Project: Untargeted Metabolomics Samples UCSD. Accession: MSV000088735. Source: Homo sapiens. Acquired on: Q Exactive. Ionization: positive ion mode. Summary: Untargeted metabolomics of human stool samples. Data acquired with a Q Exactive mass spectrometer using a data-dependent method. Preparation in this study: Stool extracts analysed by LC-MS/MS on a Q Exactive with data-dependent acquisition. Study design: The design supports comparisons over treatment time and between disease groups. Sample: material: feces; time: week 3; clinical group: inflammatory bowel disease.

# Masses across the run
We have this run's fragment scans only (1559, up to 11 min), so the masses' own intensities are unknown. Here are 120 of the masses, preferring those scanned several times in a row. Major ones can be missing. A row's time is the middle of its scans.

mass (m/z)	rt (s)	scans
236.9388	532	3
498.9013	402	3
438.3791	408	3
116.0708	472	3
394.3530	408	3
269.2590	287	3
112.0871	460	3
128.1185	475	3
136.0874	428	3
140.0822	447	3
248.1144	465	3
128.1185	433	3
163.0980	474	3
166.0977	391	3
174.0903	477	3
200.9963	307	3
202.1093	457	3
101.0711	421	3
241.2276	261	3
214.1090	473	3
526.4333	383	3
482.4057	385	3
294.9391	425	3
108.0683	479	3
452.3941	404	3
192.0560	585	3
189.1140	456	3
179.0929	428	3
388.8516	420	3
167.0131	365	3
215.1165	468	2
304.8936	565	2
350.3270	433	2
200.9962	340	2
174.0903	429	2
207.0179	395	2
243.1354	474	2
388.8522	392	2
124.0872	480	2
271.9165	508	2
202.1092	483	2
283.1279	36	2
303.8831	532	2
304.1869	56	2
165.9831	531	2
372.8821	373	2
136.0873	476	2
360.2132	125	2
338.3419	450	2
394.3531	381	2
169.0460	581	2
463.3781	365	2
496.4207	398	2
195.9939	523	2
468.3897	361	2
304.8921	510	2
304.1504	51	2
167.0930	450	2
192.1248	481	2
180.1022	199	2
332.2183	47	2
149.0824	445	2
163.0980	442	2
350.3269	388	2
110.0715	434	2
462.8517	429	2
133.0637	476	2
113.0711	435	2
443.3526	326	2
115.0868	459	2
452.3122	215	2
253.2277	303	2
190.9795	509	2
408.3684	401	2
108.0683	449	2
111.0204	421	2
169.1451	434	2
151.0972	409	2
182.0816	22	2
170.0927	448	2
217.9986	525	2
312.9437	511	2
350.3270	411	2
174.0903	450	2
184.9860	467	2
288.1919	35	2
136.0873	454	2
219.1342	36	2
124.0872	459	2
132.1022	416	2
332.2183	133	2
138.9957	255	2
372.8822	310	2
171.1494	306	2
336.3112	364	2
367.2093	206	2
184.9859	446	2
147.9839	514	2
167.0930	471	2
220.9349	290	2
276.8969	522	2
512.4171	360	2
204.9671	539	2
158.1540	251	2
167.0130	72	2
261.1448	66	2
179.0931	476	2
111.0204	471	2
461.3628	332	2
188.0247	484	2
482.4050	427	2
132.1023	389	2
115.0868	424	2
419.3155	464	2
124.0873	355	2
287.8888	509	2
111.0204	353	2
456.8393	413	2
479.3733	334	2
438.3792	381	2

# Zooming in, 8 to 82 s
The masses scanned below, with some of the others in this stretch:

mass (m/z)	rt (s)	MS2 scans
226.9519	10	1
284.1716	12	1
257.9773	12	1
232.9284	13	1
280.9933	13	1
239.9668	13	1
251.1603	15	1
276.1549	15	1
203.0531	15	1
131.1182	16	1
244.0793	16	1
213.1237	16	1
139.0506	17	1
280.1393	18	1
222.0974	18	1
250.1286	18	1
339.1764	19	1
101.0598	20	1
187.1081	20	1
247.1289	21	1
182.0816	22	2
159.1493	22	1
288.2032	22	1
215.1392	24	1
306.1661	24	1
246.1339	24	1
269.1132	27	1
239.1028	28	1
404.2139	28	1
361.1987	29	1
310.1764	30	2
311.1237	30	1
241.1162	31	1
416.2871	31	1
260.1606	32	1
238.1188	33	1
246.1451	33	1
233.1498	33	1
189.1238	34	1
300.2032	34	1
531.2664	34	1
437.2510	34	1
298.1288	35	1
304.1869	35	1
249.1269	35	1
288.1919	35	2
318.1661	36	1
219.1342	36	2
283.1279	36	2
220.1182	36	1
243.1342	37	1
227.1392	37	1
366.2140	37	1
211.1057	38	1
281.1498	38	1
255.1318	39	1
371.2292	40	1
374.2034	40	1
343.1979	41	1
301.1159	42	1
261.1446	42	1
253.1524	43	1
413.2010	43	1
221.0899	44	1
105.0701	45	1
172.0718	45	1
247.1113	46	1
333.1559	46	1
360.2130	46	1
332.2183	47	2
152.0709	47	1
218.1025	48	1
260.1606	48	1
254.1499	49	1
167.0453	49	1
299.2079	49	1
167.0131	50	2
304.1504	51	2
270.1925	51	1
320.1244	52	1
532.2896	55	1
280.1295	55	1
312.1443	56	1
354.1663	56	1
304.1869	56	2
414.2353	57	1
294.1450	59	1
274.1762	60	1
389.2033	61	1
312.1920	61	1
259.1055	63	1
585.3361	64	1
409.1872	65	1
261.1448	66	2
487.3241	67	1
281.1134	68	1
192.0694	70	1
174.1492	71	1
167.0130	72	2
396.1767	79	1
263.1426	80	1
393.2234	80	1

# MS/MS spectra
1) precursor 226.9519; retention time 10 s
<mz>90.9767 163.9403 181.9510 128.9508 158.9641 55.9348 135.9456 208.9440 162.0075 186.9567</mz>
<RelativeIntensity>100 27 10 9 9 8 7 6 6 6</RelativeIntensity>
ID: Likely salt cluster ion.

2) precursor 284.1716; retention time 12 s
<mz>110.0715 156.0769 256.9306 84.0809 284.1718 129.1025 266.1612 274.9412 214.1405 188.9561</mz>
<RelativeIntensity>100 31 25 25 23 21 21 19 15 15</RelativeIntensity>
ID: Ion C12H22N5O3+, likely [M+H]+ of C12H21N5O3; structure open. Likely class: Carboxylic acids and derivatives.
Annotated peaks:
284.1718 = precursor
266.1612 = C12H20N5O2+ (H2O lost)
156.0769 = C6H10N3O2+ (C6H12N2O lost)
129.1025 = C6H13N2O+ (C6H9N3O2 lost)
110.0715 = C5H8N3+ (C7H14N2O3 lost)
84.0809 = C5H10N+
Chance of each structure for C12H21N5O3 [M+H]+:
Histidinyl-Lysine, NCCCCC(NC(=O)C(N)Cc1c[nH]cn1)C(=O)O 48%
NCCCCC(N)C(=O)OC(=O)C(N)Cc1cnc[nH]1 3%
none of these 49%

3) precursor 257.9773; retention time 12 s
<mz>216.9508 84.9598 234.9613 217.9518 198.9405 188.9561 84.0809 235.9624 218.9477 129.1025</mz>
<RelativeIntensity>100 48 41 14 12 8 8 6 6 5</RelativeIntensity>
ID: Likely inorganic or metal-containing ion.

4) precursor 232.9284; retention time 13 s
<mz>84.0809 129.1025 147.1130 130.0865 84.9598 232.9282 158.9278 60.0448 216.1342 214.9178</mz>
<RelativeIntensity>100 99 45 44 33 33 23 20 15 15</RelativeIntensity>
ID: Losses from the precursor: H2O to 214.9178, C2H2O3 to 158.9278. No confident formula. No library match.

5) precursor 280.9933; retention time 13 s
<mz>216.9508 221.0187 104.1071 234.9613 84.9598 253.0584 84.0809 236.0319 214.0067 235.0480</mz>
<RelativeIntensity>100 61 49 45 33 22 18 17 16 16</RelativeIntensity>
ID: Likely inorganic or metal-containing ion.

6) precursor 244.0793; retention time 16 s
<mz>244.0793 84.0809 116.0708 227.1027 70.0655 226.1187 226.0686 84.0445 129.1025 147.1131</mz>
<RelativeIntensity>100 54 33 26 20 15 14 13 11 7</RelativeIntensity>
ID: Ion C8H15NNaO6+, likely [M+Na]+ of C8H15NO6; structure open.
Annotated peaks:
244.0793 = precursor
226.0686 = C8H13NNaO5+ (H2O lost)
116.0708 = C5H10NO2+ (C3H5NaO4 lost)
84.0809 = C5H10N+ (C3H5NaO6 lost)
84.0445 = C4H6NO+ (C4H9NaO5 lost)
70.0655 = C4H8N+ (C4H7NaO6 lost)

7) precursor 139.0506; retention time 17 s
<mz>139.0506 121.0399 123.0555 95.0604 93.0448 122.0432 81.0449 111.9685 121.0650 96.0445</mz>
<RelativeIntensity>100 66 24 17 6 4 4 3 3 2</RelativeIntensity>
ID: Tentative: Urocanic acid (C6H6N2O2, [M+H]+), c1[nH]cnc1C=CC(=O)O, or a close isomer. (Organoheterocyclic compounds > Azoles).
Annotated peaks:
139.0506 = precursor
121.0399 = C6H5N2O+ (H2O lost)
95.0604 = C5H7N2+ (CO2 lost)
93.0448 = C5H5N2+ (CH2O2 lost)

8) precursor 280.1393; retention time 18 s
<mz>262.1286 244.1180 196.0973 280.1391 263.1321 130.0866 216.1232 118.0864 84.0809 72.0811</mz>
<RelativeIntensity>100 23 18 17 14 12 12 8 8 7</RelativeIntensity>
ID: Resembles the [M+H]+ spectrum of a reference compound (CC(CO)NC(C=O)C(O)C(O)C(O)CO, m/z 238.1285); the precursor differs by +C2H2O. So [M+H]+ of C11H21NO7. The scaffold is a hypothesis.
Annotated peaks:
280.1391 = precursor
262.1286 = C11H20NO6+ (H2O lost)
244.1180 = C11H18NO5+ (2 H2O lost)
216.1232 = C10H18NO4+ (CH2O2 + H2O lost)
196.0973 = C10H14NO3+
130.0866 = C6H12NO2+ (C5H10O5 lost)
118.0864 = C5H12NO2+ (C6H10O5 lost)
84.0809 = C5H10N+ (C6H12O7 lost)

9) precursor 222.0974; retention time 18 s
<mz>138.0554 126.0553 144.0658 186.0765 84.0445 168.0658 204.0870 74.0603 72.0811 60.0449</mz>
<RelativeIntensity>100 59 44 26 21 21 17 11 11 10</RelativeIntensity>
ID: Comes out with scan 6, and together they fit one molecule, C8H15NO6, as [M+Na]+ there and [M+H]+ here. Putatively N-acetylglucosamine (C8H15NO6, [M+H]+): CC(=O)NC1C(O)OC(CO)C(O)C1O The spectrum does not separate it from N-Acetyl-D-Mannosamine (CC(=O)NC(C=O)C(O)C(O)C(O)CO). (Organooxygen compounds).
Annotated peaks:
204.0870 = C8H14NO5+ (H2O lost)
186.0765 = C8H12NO4+ (2 H2O lost)
168.0658 = C8H10NO3+ (3 H2O lost)
144.0658 = C6H10NO3+ (C2H6O3 lost)
138.0554 = C7H8NO2+
126.0553 = C6H8NO2+
84.0445 = C4H6NO+ (C4H10O5 lost)
60.0449 = C2H6NO+ (C6H10O5 lost)

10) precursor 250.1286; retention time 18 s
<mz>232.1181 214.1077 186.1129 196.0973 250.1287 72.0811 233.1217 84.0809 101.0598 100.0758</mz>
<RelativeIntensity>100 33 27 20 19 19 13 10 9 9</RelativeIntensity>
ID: Ion C10H20NO6+, likely [M+H]+ of C10H19NO6; structure open.
Annotated peaks:
250.1287 = precursor
232.1181 = C10H18NO5+ (H2O lost)
214.1077 = C10H16NO4+ (2 H2O lost)
196.0973 = C10H14NO3+ (3 H2O lost)
186.1129 = C9H16NO3+ (CH2O2 + H2O lost)
101.0598 = C5H9O2+ (C5H11NO4 lost)
100.0758 = C5H10NO+ (C5H10O5 lost)
84.0809 = C5H10N+ (C5H10O6 lost)
72.0811 = C4H10N+ (C6H10O6 lost)
Chance of each structure for C10H19NO6 [M+H]+:
CC(C)C(NCC1(O)OCC(O)C1O)C(=O)O (in silico) 12%
CC(C)C(NCC(=O)C(O)C(O)CO)C(=O)O 8%
none of these 80%

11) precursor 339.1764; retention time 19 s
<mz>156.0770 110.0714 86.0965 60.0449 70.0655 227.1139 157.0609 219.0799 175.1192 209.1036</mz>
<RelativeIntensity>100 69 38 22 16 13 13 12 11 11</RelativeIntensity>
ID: Tentative composition C13H27N2O8+. Another ion of the same compound would help confirm this.

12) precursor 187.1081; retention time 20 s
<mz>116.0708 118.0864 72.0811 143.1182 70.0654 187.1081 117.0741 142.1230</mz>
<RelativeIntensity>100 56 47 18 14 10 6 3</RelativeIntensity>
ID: Ion C8H15N2O3+, likely [M+H]+ of C8H14N2O3; structure open.
Annotated peaks:
187.1081 = precursor
143.1182 = C7H15N2O+ (CO2 lost)
118.0864 = C5H12NO2+ (C3H3NO lost)
116.0708 = C5H10NO2+ (C3H5NO lost)
72.0811 = C4H10N+ (C4H5NO3 lost)
70.0654 = C4H8N+ (C4H7NO3 lost)
Chance of each structure for C8H14N2O3 [M+H]+:
Alanyl-proline, CC(N)C(=O)N1CCCC1C(=O)O 30%
1-[2-(methylamino)acetyl]pyrrolidine-2-carboxylic acid, CNCC(=O)N1CCCC1C(=O)O 3%
none of these 67%

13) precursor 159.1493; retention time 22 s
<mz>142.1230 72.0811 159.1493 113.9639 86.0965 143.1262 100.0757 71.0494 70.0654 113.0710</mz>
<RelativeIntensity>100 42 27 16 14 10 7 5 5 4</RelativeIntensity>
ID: Ion C8H19N2O+, likely [M+H]+ of C8H18N2O; structure open. Likely class: Carboximidic acids and derivatives.
Annotated peaks:
159.1493 = precursor
142.1230 = C8H16NO+ (NH3 lost)
100.0757 = C5H10NO+ (C3H9N lost)
86.0965 = C5H12N+ (C3H7NO lost)
72.0811 = C4H10N+ (C4H9NO lost)
71.0494 = C4H7O+ (C4H12N2 lost)
70.0654 = C4H8N+ (C4H11NO lost)
Chance of each structure for C8H18N2O [M+H]+:
CCC=C(O)NCCCCN (in silico) 12%
none of these 88%

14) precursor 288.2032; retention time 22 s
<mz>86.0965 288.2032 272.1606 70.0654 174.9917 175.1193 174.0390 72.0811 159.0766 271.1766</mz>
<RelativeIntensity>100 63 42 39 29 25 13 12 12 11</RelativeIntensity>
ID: Ion C12H26N5O3+, likely [M+H]+ of C12H25N5O3; structure open. Likely class: Carboxylic acids and derivatives.
Annotated peaks:
288.2032 = precursor
271.1766 = C12H23N4O3+ (NH3 lost)
175.1193 = C6H15N4O2+ (C6H11NO lost)
159.0766 = C6H11N2O3+ (C6H15N3 lost)
86.0965 = C5H12N+
72.0811 = C4H10N+
70.0654 = C4H8N+

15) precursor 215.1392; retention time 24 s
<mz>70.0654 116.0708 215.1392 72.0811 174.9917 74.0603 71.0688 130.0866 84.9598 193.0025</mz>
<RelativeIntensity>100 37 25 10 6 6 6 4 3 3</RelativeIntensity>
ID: Ion formula C10H19N2O3+; adduct and structure open. Likely class: Carboxylic acids and derivatives.
Annotated peaks:
215.1392 = precursor
130.0866 = C6H12NO2+ (C4H7NO lost)
116.0708 = C5H10NO2+ (C5H9NO lost)
74.0603 = C3H8NO+ (C7H11NO2 lost)
72.0811 = C4H10N+ (C6H9NO3 lost)
70.0654 = C4H8N+ (C6H11NO3 lost)

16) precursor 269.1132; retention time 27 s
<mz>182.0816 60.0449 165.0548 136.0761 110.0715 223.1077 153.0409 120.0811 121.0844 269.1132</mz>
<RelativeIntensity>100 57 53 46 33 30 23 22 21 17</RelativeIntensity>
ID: Formula C12H16N2O5, ion [M+H]+. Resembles Ser-Tyr (NC(CO)C(=O)NC(Cc1ccc(O)cc1)C(=O)O) but not peak for peak; possibly an isomer. Belongs to Organic acids and derivatives / Carboxylic acids and derivatives.
Annotated peaks:
269.1132 = precursor
223.1077 = C11H15N2O3+ (CH2O2 lost)
182.0816 = C9H12NO3+ (C3H5NO2 lost)
165.0548 = C9H9O3+ (C3H8N2O2 lost)
136.0761 = C8H10NO+ (C4H7NO4 lost)
60.0449 = C2H6NO+

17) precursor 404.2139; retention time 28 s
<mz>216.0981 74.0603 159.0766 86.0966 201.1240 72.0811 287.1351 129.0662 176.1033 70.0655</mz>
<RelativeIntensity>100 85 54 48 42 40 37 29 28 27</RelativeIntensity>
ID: Ion C16H30N5O7+, likely [M+H]+ of C16H29N5O7; structure open. Likely class: Carboxylic acids and derivatives.
Annotated peaks:
287.1351 = C11H19N4O5+ (C5H11NO2 lost)
216.0981 = C8H14N3O4+ (C8H16N2O3 lost)
201.1240 = C9H17N2O3+
176.1033 = C6H14N3O3+
159.0766 = C6H11N2O3+
129.0662 = C5H9N2O2+
86.0966 = C5H12N+
74.0603 = C3H8NO+
72.0811 = C4H10N+
70.0655 = C4H8N+
Chance of each structure for C16H29N5O7 [M+H]+:
CC(NC(=O)C(CC(N)=O)NC(=O)C(N)C(C)O)C(=O)NC(C(=O)O)C(C)C (in silico) 20%
none of these 80%

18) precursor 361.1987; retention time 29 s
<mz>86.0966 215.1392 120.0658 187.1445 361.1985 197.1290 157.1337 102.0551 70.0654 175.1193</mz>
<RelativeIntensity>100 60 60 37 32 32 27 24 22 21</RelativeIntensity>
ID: Tentative composition C17H25N6O3+. The call may need more than this one scan.
Annotated peaks:
361.1985 = precursor
215.1392 = C10H19N2O3+ (C7H6N4 lost)
197.1290 = C10H17N2O2+ (C7H8N4O lost)
187.1445 = C9H19N2O2+ (C8H6N4O lost)
175.1193 = C6H15N4O2+ (C11H10N2O lost)
157.1337 = C8H17N2O+
120.0658 = C4H10NO3+
102.0551 = C4H8NO2+
86.0966 = C5H12N+
70.0654 = C4H8N+
Chance of each structure for C17H24N6O3 [M+H]+:
tryptophylarginine, NC(N)=NCCCC(NC(=O)C(N)Cc1c[nH]c2ccccc12)C(=O)O 35%
N=C(N)NCCCC(N)C(=O)NC(Cc1c[nH]c2ccccc12)C(=O)O 6%
none of these 59%

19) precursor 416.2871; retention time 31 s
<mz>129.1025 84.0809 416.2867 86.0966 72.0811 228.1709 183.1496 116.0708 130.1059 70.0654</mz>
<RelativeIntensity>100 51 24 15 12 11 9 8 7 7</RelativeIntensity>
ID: Ion C19H38N5O5+, likely [M+H]+ of C19H37N5O5; structure open. Likely class: Carboxylic acids and derivatives.
Annotated peaks:
416.2867 = precursor
228.1709 = C11H22N3O2+ (C8H16N2O3 lost)
183.1496 = C10H19N2O+
129.1025 = C6H13N2O+
116.0708 = C5H10NO2+
86.0966 = C5H12N+
84.0809 = C5H10N+
72.0811 = C4H10N+
70.0654 = C4H8N+
Chance of each structure for C19H37N5O5 [M+H]+:
CC(NC(=O)C(NC(=O)C(NC(=O)C(N)CCCCN)C(C)C)C(C)C)C(=O)O (in silico) 19%
none of these 81%

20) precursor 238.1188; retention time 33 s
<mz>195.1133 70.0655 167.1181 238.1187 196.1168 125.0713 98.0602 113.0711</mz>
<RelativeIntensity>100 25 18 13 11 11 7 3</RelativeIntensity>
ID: Tentative composition C11H16N3O3+.
Annotated peaks:
238.1187 = precursor
195.1133 = C10H15N2O2+ (HNCO lost)
167.1181 = C9H15N2O+ (C2HNO2 lost)
125.0713 = C6H9N2O+ (C5H7NO2 lost)
98.0602 = C5H8NO+ (C6H8N2O2 lost)
70.0655 = C4H8N+ (C7H8N2O3 lost)

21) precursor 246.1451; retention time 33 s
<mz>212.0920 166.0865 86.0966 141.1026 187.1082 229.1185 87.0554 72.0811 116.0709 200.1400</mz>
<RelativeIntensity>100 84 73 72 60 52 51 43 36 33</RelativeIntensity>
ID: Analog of aspartylleucine (CC(C)CC(NC(=O)C(N)CC(=O)O)C(=O)O); mass difference -0.9840, +HN -O. That gives C10H19N3O4 ([M+H]+). The scaffold is a hypothesis.
Annotated peaks:
229.1185 = C10H17N2O4+ (NH3 lost)
200.1400 = C9H18N3O2+ (CH2O2 lost)
187.1082 = C8H15N2O3+ (C2H5NO lost)
166.0865 = C9H12NO2+
141.1026 = C7H13N2O+ (C3H7NO3 lost)
116.0709 = C5H10NO2+ (C5H10N2O2 lost)
87.0554 = C3H7N2O+ (C7H13NO3 lost)
86.0966 = C5H12N+ (C5H8N2O4 lost)
72.0811 = C4H10N+ (C6H10N2O4 lost)

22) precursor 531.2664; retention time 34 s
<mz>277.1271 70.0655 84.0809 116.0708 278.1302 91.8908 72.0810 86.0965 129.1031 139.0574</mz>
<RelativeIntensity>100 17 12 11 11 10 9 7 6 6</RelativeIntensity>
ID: Tentative composition C22H36N8NaO6+. Another ion of the same compound would help confirm this.
Annotated peaks:
277.1271 = C11H18N4NaO3+
129.1031 = C6H13N2O+
116.0708 = C5H10NO2+
86.0965 = C5H12N+
84.0809 = C5H10N+
72.0810 = C4H10N+
70.0655 = C4H8N+

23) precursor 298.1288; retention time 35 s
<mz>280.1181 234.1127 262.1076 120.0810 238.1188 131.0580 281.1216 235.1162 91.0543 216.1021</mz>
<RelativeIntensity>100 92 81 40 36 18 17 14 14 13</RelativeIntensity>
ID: Ion C14H20NO6+, likely [M+H]+ of C14H19NO6; structure open. Likely class: Carboxylic acids and derivatives.
Annotated peaks:
280.1181 = C14H18NO5+ (H2O lost)
262.1076 = C14H16NO4+ (2 H2O lost)
234.1127 = C13H16NO3+ (CH2O2 + H2O lost)
216.1021 = C13H14NO2+
120.0810 = C8H10N+ (C6H10O6 lost)
91.0543 = C7H7+
Chance of each structure for C14H19NO6 [M+H]+:
O=C(O)C(Cc1ccccc1)NCC1(O)OCC(O)C1O 24%
O=C(O)C(Cc1ccccc1)NCC(=O)C(O)C(O)CO 19%
none of these 57%

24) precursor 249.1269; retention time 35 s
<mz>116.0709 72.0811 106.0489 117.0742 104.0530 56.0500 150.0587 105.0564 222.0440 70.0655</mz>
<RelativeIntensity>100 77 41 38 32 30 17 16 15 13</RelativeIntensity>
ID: Ion C10H21N2O3S+, likely [M+H]+ of C10H20N2O3S; structure open. Likely class: Carboxylic acids and derivatives.
Annotated peaks:
150.0587 = C5H12NO2S+ (C5H9NO lost)
116.0709 = C5H10NO2+ (C5H11NOS lost)
104.0530 = C4H10NS+ (C6H11NO3 lost)
72.0811 = C4H10N+ (C6H11NO3S lost)
70.0655 = C4H8N+ (C6H13NO3S lost)
56.0500 = C3H6N+ (C7H15NO3S lost)

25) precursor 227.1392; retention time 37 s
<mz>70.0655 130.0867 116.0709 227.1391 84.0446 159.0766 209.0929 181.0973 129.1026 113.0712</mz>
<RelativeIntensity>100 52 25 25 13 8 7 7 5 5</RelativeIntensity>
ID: Ion C11H19N2O3+, likely [M+H]+ of C11H18N2O3; structure open. Likely class: Carboxylic acids and derivatives.
Annotated peaks:
227.1391 = precursor
181.0973 = C9H13N2O2+ (C2H6O lost)
159.0766 = C6H11N2O3+ (C5H8 lost)
130.0867 = C6H12NO2+ (C5H7NO lost)
129.1026 = C6H13N2O+ (C5H6O2 lost)
116.0709 = C5H10NO2+ (C6H9NO lost)
113.0712 = C5H9N2O+ (C6H10O2 lost)
84.0446 = C4H6NO+ (C7H13NO2 lost)
70.0655 = C4H8N+ (C7H11NO3 lost)

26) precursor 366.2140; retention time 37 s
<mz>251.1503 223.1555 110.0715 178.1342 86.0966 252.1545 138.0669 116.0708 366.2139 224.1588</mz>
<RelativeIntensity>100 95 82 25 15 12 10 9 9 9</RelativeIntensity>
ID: Ion C17H28N5O4+, likely [M+H]+ of C17H27N5O4; structure open. Likely class: Carboxylic acids and derivatives.
Annotated peaks:
366.2139 = precursor
251.1503 = C12H19N4O2+ (C5H9NO2 lost)
223.1555 = C11H19N4O+ (C6H9NO3 lost)
178.1342 = C10H16N3+ (C7H12N2O4 lost)
138.0669 = C6H8N3O+
116.0708 = C5H10NO2+
110.0715 = C5H8N3+
86.0966 = C5H12N+
Chance of each structure for C17H27N5O4 [M+H]+:
CC(C)CC(NC(=O)C(N)Cc1cnc[nH]1)C(=O)N1CCCC1C(=O)O 44%
CCC(C)C(NC(=O)C(N)Cc1cnc[nH]1)C(=O)N1CCCC1C(=O)O 16%
none of these 40%

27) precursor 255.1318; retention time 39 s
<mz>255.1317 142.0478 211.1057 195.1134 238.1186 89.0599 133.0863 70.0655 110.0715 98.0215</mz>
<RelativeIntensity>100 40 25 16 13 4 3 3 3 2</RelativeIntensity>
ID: Ion C10H20N2NaO4+, likely [M+Na]+ of C10H20N2O4; structure open. Likely class: Carboxylic acids and derivatives.
Annotated peaks:
255.1317 = precursor
211.1057 = C8H16N2NaO3+ (C2H4O lost)
195.1134 = C10H15N2O2+
142.0478 = C4H9NNaO3+ (C6H11NO lost)
133.0863 = C6H13O3+ (C4H7N2NaO lost)
98.0215 = C2H5NNaO2+ (C8H15NO2 lost)
89.0599 = C4H9O2+ (C6H11N2NaO2 lost)
70.0655 = C4H8N+ (C6H12NNaO4 lost)

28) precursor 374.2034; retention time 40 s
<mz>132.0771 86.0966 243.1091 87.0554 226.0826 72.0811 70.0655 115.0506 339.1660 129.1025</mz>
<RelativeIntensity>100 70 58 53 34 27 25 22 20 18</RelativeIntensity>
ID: Ion C15H28N5O6+, likely [M+H]+ of C15H27N5O6; structure open. Likely class: Polypeptides.
Annotated peaks:
339.1660 = C15H23N4O5+ (H2O + NH3 lost)
243.1091 = C9H15N4O4+ (C6H13NO2 lost)
226.0826 = C9H12N3O4+ (C6H16N2O2 lost)
132.0771 = C4H10N3O2+
129.1025 = C6H13N2O+
115.0506 = C4H7N2O2+
87.0554 = C3H7N2O+
86.0966 = C5H12N+
72.0811 = C4H10N+
70.0655 = C4H8N+
Chance of each structure for C15H27N5O6 [M+H]+:
Asn-Gln-Ile, CCC(C)C(NC(=O)C(CCC(N)=O)NC(=O)C(N)CC(N)=O)C(=O)O 9%
Asn-Gln-Leu, CC(C)CC(NC(=O)C(CCC(N)=O)NC(=O)C(N)CC(N)=O)C(=O)O 7%
none of these 84%

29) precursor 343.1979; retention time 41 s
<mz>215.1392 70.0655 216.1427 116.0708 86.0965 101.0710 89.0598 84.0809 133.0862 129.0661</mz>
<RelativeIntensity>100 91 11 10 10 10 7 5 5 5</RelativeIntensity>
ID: Ion C15H27N4O5+, likely [M+H]+ of C15H26N4O5; structure open.
Annotated peaks:
215.1392 = C10H19N2O3+ (C5H8N2O2 lost)
133.0862 = C6H13O3+
129.0661 = C5H9N2O2+
116.0708 = C5H10NO2+
101.0710 = C4H9N2O+
89.0598 = C4H9O2+
86.0965 = C5H12N+
84.0809 = C5H10N+
70.0655 = C4H8N+

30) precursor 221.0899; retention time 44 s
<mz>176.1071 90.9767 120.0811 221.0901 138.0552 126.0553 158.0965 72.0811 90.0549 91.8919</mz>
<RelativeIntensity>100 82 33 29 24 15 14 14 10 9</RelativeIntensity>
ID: Tentative composition C9H14N2NaO3+. Another ion of the same compound would help confirm this. Much of the strong signal is not assigned to this ion.

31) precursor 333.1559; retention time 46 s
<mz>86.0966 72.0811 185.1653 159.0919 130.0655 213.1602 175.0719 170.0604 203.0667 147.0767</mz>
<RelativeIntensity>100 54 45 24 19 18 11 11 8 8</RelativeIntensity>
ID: Tentative composition C16H21N4O4+.
Annotated peaks:
175.0719 = C6H11N2O4+ (C10H10N2 lost)
170.0604 = C11H8NO+ (C5H13N3O3 lost)
159.0919 = C10H11N2+ (C6H10N2O4 lost)
147.0767 = C5H11N2O3+ (C11H10N2O lost)
130.0655 = C9H8N+
86.0966 = C5H12N+
72.0811 = C4H10N+

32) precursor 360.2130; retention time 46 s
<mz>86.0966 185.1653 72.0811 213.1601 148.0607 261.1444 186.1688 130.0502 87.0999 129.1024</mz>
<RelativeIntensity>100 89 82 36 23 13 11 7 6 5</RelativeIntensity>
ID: Ion C16H30N3O6+, likely [M+H]+ of C16H29N3O6; structure open. Likely class: Polypeptides.
Annotated peaks:
261.1444 = C11H21N2O5+ (C5H9NO lost)
213.1601 = C11H21N2O2+ (C5H9NO4 lost)
185.1653 = C10H21N2O+ (C6H9NO5 lost)
148.0607 = C5H10NO4+
130.0502 = C5H8NO3+
129.1024 = C6H13N2O+
86.0966 = C5H12N+
72.0811 = C4H10N+
Chance of each structure for C16H29N3O6 [M+H]+:
Ile-Val-Glu, CCC(C)C(N)C(=O)NC(C(=O)NC(CCC(=O)O)C(=O)O)C(C)C 48%
Leu-Val-Glu, CC(C)CC(N)C(=O)NC(C(=O)NC(CCC(=O)O)C(=O)O)C(C)C 6%
Val-Ile-Glu, CCC(C)C(NC(=O)C(N)C(C)C)C(=O)NC(CCC(=O)O)C(=O)O 4%
none of these 42%

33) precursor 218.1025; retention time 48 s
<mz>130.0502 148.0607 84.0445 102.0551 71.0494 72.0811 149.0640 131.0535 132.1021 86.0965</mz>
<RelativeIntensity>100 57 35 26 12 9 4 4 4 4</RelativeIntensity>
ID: Ion C9H16NO5+, likely [M+H]+ of C9H15NO5; structure open. Likely class: Carboxylic acids and derivatives.
Annotated peaks:
148.0607 = C5H10NO4+ (C4H6O lost)
132.1021 = C6H14NO2+ (C3H2O3 lost)
130.0502 = C5H8NO3+ (C4H8O2 lost)
102.0551 = C4H8NO2+ (C5H8O3 lost)
86.0965 = C5H12N+ (C4H4O5 lost)
84.0445 = C4H6NO+ (C5H10O4 lost)
72.0811 = C4H10N+ (C5H6O5 lost)
71.0494 = C4H7O+ (C5H9NO4 lost)
Chance of each structure for C9H15NO5 [M+H]+:
2-(butanoylamino)pentanedioic acid, CCCC(=O)NC(CCC(=O)O)C(=O)O 43%
none of these 57%

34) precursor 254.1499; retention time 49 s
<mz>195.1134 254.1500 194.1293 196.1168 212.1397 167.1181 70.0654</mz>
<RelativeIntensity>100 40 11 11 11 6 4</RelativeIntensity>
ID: Ion formula C12H20N3O3+; adduct and structure open. Likely class: Carboxylic acids and derivatives.
Annotated peaks:
254.1500 = precursor
212.1397 = C10H18N3O2+ (C2H2O lost)
195.1134 = C10H15N2O2+ (C2H5NO lost)
194.1293 = C10H16N3O+ (C2H4O2 lost)
167.1181 = C9H15N2O+ (C3H5NO2 lost)
70.0654 = C4H8N+ (C8H12N2O3 lost)

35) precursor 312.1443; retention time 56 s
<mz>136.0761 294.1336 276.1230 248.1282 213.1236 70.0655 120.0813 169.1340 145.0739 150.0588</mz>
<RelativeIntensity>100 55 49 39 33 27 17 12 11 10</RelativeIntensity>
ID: Tentative composition C15H22NO6+.
Annotated peaks:
294.1336 = C15H20NO5+ (H2O lost)
276.1230 = C15H18NO4+ (2 H2O lost)
248.1282 = C14H18NO3+ (CH2O2 + H2O lost)
136.0761 = C8H10NO+ (C7H12O5 lost)
120.0813 = C8H10N+ (C7H12O6 lost)
70.0655 = C4H8N+

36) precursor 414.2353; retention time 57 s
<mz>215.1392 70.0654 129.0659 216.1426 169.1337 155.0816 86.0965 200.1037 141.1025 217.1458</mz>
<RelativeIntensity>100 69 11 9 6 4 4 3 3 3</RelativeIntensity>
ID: Ion C18H32N5O6+, likely [M+H]+ of C18H31N5O6; structure open. Likely class: Polypeptides.
Annotated peaks:
215.1392 = C10H19N2O3+ (C8H13N3O3 lost)
169.1337 = C9H17N2O+
155.0816 = C7H11N2O2+
129.0659 = C5H9N2O2+
86.0965 = C5H12N+
70.0654 = C4H8N+

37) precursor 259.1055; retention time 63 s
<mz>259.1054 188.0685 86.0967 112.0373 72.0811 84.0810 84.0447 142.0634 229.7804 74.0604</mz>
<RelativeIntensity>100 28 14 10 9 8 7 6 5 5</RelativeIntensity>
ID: Ion C12H16N2NaO3+, likely [M+Na]+ of C12H16N2O3; structure open. Likely class: Carboxylic acids and derivatives. Another ion of the same compound would help confirm this.
Annotated peaks:
259.1054 = precursor
188.0685 = C9H11NNaO2+ (C3H5NO lost)
142.0634 = C8H9NNa+ (C4H7NO3 lost)
112.0373 = C3H7NNaO2+ (C9H9NO lost)
86.0967 = C5H12N+ (C7H4NNaO3 lost)
84.0810 = C5H10N+ (C7H6NNaO3 lost)
84.0447 = C4H6NO+ (C8H10NNaO2 lost)
74.0604 = C3H8NO+ (C9H8NNaO2 lost)
72.0811 = C4H10N+ (C8H6NNaO3 lost)

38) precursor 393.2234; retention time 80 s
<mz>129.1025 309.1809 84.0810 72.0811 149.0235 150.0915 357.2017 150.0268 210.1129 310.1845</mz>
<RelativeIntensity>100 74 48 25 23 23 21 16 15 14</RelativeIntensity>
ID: Tentative composition C17H33N2O8+.
Annotated peaks:
357.2017 = C17H29N2O6+ (2 H2O lost)
309.1809 = C16H25N2O4+
210.1129 = C11H16NO3+
150.0915 = C9H12NO+
149.0235 = C8H5O3+
129.1025 = C6H13N2O+
84.0810 = C5H10N+
72.0811 = C4H10N+

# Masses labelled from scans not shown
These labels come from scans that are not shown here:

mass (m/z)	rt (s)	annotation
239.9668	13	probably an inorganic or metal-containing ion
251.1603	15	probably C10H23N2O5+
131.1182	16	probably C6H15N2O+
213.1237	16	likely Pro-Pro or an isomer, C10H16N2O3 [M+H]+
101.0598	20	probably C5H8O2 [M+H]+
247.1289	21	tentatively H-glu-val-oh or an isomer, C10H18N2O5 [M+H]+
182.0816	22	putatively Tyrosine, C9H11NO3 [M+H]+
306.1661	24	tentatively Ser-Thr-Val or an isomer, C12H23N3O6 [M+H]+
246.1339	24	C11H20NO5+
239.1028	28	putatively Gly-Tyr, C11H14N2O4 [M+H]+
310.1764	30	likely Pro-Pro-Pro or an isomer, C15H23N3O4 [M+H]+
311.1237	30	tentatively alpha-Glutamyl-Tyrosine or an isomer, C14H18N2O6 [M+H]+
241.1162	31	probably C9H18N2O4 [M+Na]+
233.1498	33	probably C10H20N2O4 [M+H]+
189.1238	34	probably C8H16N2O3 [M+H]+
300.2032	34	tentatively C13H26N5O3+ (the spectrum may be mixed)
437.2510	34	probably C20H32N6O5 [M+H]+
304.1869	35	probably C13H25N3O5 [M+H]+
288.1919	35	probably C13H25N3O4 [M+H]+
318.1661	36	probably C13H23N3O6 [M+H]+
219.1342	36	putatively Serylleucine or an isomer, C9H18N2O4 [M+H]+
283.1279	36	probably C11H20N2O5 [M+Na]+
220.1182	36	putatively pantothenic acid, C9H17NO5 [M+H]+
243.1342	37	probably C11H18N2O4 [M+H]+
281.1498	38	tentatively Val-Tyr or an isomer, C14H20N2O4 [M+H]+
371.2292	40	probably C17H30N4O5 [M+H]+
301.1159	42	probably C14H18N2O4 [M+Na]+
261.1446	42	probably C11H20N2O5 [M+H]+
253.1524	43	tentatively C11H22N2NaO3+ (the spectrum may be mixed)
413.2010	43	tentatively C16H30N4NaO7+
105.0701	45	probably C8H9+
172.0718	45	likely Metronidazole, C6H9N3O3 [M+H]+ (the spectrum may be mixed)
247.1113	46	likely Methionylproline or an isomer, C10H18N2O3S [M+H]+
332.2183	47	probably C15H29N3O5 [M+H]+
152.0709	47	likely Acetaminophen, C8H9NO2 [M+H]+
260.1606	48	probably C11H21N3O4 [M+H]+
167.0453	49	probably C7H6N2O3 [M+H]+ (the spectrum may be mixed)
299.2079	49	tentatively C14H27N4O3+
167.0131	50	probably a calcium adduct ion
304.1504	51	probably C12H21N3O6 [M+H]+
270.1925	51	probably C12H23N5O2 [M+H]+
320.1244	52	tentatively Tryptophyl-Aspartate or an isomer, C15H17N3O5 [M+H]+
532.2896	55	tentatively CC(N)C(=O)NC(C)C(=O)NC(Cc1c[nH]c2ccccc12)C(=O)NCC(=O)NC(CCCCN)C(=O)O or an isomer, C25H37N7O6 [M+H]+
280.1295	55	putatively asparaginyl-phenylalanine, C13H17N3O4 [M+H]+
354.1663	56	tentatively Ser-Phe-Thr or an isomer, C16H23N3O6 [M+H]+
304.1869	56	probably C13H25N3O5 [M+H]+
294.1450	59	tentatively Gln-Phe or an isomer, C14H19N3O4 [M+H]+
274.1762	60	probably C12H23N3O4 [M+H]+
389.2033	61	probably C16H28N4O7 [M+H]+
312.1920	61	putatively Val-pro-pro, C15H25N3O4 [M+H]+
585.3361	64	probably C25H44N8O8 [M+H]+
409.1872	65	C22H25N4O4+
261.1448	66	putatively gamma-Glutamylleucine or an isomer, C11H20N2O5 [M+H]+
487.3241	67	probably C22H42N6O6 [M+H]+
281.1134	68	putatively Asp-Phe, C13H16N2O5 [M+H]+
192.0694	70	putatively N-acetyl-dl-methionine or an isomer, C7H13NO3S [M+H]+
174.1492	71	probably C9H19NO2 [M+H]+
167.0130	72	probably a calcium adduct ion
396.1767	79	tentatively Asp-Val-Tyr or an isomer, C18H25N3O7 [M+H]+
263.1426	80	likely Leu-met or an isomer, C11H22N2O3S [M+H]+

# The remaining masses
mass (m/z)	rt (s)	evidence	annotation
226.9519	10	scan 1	probably a salt cluster ion
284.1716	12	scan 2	probably C12H21N5O3 [M+H]+
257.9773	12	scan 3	probably an inorganic or metal-containing ion
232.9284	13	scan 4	not assigned
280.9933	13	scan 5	probably an inorganic or metal-containing ion
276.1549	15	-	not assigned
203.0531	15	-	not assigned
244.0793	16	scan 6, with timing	probably [M+Na]+ of the molecule that gives 222.0974 (putatively N-acetylglucosamine or an isomer)
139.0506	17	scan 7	tentatively Urocanic acid or an isomer, C6H6N2O2 [M+H]+
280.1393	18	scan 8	probably C11H21NO7 [M+H]+
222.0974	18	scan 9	putatively N-acetylglucosamine or an isomer, C8H15NO6 [M+H]+
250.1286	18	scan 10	probably C10H19NO6 [M+H]+
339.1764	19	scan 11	tentatively C13H27N2O8+
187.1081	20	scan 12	probably C8H14N2O3 [M+H]+
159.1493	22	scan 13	probably C8H18N2O [M+H]+
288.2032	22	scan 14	probably C12H25N5O3 [M+H]+
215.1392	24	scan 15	C10H19N2O3+
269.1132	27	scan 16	tentatively Ser-Tyr or an isomer, C12H16N2O5 [M+H]+
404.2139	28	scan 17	probably C16H29N5O7 [M+H]+
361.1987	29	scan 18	tentatively C17H25N6O3+
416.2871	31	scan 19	probably C19H37N5O5 [M+H]+
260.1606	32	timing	probably [M+NH4]+ of the molecule that gives 243.1342 (C11H18N2O4)
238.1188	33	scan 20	tentatively C11H16N3O3+
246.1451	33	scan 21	probably C10H19N3O4 [M+H]+
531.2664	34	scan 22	tentatively C22H36N8NaO6+
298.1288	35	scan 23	probably C14H19NO6 [M+H]+
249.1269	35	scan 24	probably C10H20N2O3S [M+H]+
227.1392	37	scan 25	probably C11H18N2O3 [M+H]+
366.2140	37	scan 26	probably C17H27N5O4 [M+H]+
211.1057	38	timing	probably [M+Na]+ of the molecule that gives 189.1238 (C8H16N2O3)
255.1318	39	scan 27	probably C10H20N2O4 [M+Na]+
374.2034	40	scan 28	probably C15H27N5O6 [M+H]+
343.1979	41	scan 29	probably C15H26N4O5 [M+H]+
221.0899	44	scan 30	tentatively C9H14N2NaO3+ (the spectrum may be mixed)
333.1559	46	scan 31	tentatively C16H21N4O4+
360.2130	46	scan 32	probably C16H29N3O6 [M+H]+
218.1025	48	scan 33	probably C9H15NO5 [M+H]+
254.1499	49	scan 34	C12H20N3O3+
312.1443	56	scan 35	tentatively C15H22NO6+
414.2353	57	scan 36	probably C18H31N5O6 [M+H]+
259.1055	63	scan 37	probably C12H16N2O3 [M+Na]+
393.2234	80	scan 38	tentatively C17H33N2O8+

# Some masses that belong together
- At 18 s, 2 masses probably come from one molecule, putatively N-acetylglucosamine or an isomer (C8H15NO6): 222.0974 [M+H]+ and 244.0793 [M+Na]+.
- At 34 s, 2 masses probably come from one molecule, C8H16N2O3: 189.1238 [M+H]+ and 211.1057 [M+Na]+.
- At 37 s, 2 masses probably come from one molecule, C11H18N2O4: 243.1342 [M+H]+ and 260.1606 [M+NH4]+.